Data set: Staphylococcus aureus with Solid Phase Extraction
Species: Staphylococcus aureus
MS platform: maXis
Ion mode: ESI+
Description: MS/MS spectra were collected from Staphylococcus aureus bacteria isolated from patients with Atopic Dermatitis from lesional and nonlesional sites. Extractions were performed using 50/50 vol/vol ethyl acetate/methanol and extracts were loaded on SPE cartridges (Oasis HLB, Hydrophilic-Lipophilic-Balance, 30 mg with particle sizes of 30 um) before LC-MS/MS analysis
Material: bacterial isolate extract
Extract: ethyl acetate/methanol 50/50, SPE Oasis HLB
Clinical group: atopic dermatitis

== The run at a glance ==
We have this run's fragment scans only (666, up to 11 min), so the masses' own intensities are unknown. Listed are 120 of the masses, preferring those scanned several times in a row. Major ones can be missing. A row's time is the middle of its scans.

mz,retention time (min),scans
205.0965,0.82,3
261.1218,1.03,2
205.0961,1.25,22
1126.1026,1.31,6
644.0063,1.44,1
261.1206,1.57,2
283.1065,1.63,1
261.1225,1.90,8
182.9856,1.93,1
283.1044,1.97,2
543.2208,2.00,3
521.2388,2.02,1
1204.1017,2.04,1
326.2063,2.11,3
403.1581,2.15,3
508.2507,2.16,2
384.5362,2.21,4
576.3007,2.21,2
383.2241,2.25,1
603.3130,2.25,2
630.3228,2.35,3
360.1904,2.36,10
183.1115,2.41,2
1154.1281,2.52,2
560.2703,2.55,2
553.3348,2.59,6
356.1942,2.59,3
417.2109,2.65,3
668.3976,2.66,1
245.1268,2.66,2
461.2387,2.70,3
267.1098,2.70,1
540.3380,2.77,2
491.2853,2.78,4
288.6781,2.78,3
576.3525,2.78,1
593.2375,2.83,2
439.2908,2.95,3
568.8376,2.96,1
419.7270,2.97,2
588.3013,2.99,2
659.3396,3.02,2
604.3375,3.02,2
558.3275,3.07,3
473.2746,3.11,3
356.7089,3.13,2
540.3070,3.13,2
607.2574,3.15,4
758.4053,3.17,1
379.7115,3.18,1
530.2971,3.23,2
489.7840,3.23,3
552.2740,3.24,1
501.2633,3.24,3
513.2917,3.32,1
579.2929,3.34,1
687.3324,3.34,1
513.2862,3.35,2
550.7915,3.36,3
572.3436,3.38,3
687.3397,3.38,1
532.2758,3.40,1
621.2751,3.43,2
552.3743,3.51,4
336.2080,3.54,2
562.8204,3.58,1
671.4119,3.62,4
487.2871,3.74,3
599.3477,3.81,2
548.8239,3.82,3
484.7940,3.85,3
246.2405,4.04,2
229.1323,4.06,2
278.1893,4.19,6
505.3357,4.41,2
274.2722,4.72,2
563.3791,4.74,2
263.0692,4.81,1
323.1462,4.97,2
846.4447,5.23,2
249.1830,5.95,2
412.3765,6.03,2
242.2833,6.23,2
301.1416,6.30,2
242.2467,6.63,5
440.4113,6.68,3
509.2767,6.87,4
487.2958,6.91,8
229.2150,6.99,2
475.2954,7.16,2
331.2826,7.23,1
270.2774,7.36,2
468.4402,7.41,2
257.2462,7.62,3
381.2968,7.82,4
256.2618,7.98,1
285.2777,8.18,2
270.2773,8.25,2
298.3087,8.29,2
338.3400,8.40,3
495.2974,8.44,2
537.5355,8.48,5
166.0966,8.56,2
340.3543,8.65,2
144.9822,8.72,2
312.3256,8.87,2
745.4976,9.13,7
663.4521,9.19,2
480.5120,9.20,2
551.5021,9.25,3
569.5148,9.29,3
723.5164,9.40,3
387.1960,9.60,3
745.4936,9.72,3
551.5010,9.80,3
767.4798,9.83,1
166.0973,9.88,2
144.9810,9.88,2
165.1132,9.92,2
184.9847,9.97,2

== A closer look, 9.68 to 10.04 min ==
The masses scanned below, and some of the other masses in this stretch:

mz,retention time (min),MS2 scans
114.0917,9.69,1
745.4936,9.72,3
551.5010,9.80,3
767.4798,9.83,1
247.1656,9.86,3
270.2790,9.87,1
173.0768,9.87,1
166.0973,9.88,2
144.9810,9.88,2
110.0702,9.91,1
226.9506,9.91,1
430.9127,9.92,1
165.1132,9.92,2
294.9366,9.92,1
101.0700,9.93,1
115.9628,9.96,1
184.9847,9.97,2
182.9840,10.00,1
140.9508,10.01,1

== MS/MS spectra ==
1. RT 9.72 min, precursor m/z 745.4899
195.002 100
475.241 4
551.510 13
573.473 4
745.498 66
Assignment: C38H75NaO10P+; most likely C38H75O10P as [M+Na]+. No structure assigned. Likely class: Glycerophospholipids.
Peak formulas, by exact mass:
195.002: C3H9NaO6P+
475.241: C21H41NaO8P+
745.498: C38H75NaO10P+ (precursor)

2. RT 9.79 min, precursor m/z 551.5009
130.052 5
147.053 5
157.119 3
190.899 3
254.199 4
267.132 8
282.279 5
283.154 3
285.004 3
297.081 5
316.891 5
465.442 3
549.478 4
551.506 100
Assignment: Tentative composition C35H67O4+. This scan alone may not settle the call.

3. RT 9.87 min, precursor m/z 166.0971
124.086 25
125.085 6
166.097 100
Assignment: C8H12N3O+; most likely C8H11N3O as [M+H]+. No structure assigned. Likely class: Organonitrogen compounds. This scan alone may not settle the call.
Peak formulas, by exact mass:
124.086: C6H10N3+ (loss of C2H2O)
166.097: C8H12N3O+ (precursor)

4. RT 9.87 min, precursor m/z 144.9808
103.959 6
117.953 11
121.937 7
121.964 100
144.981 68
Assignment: Tentative composition C2H7ClO3P+. Much of the strong signal is not assigned to this ion.

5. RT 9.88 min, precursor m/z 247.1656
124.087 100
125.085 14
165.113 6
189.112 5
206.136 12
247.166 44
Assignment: Ion formula C12H19N6+; adduct and structure open. This scan alone may not settle the call.
Peak formulas, by exact mass:
124.087: C6H10N3+
165.113: C8H13N4+ (loss of C4H6N2)
189.112: C10H13N4+ (loss of C2H6N2)
247.166: C12H19N6+ (precursor)

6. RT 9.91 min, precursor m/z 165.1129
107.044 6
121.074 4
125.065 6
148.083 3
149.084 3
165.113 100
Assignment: Tentative composition C8H13N4+. This scan alone may not settle the call.

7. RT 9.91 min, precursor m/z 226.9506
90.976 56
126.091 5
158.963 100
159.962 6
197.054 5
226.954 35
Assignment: Reads as salt cluster ion. This scan alone may not settle the call.

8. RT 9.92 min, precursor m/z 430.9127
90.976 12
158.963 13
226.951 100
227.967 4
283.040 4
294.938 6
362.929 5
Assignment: Reads as salt cluster ion.

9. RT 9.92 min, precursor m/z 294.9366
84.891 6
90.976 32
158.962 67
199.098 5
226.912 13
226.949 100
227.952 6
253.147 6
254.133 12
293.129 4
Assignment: Reads as salt cluster ion.

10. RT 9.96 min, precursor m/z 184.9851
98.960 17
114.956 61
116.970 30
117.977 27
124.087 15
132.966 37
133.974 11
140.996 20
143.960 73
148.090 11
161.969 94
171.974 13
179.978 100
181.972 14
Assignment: Reads as inorganic or metal-containing ion.

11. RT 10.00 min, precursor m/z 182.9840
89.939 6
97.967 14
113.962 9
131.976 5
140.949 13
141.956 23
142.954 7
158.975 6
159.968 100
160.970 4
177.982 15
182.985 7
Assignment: Reads as inorganic or metal-containing ion.

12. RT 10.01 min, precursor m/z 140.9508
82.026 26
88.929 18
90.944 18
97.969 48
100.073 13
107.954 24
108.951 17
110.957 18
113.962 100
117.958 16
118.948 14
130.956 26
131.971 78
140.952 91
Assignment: Reads as inorganic or metal-containing ion. This scan alone may not settle the call.

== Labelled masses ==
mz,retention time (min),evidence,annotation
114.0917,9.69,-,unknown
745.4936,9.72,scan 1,probably C38H75O10P [M+Na]+
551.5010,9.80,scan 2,tentatively C35H67O4+
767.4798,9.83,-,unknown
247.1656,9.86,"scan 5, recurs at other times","probably C12H19N6+ (perhaps background, or a peak's tail)"
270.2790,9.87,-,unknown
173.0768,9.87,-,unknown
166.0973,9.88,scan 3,probably C8H11N3O [M+H]+
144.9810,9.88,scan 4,tentatively C2H7ClO3P+ (the spectrum may be mixed)
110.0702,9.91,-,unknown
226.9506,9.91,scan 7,probably a salt cluster ion
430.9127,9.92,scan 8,probably a salt cluster ion
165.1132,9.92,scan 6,tentatively C8H13N4+
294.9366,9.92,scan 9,probably a salt cluster ion
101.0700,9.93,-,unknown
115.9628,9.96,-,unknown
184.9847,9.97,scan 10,probably an inorganic or metal-containing ion
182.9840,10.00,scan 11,probably an inorganic or metal-containing ion
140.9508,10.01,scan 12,probably an inorganic or metal-containing ion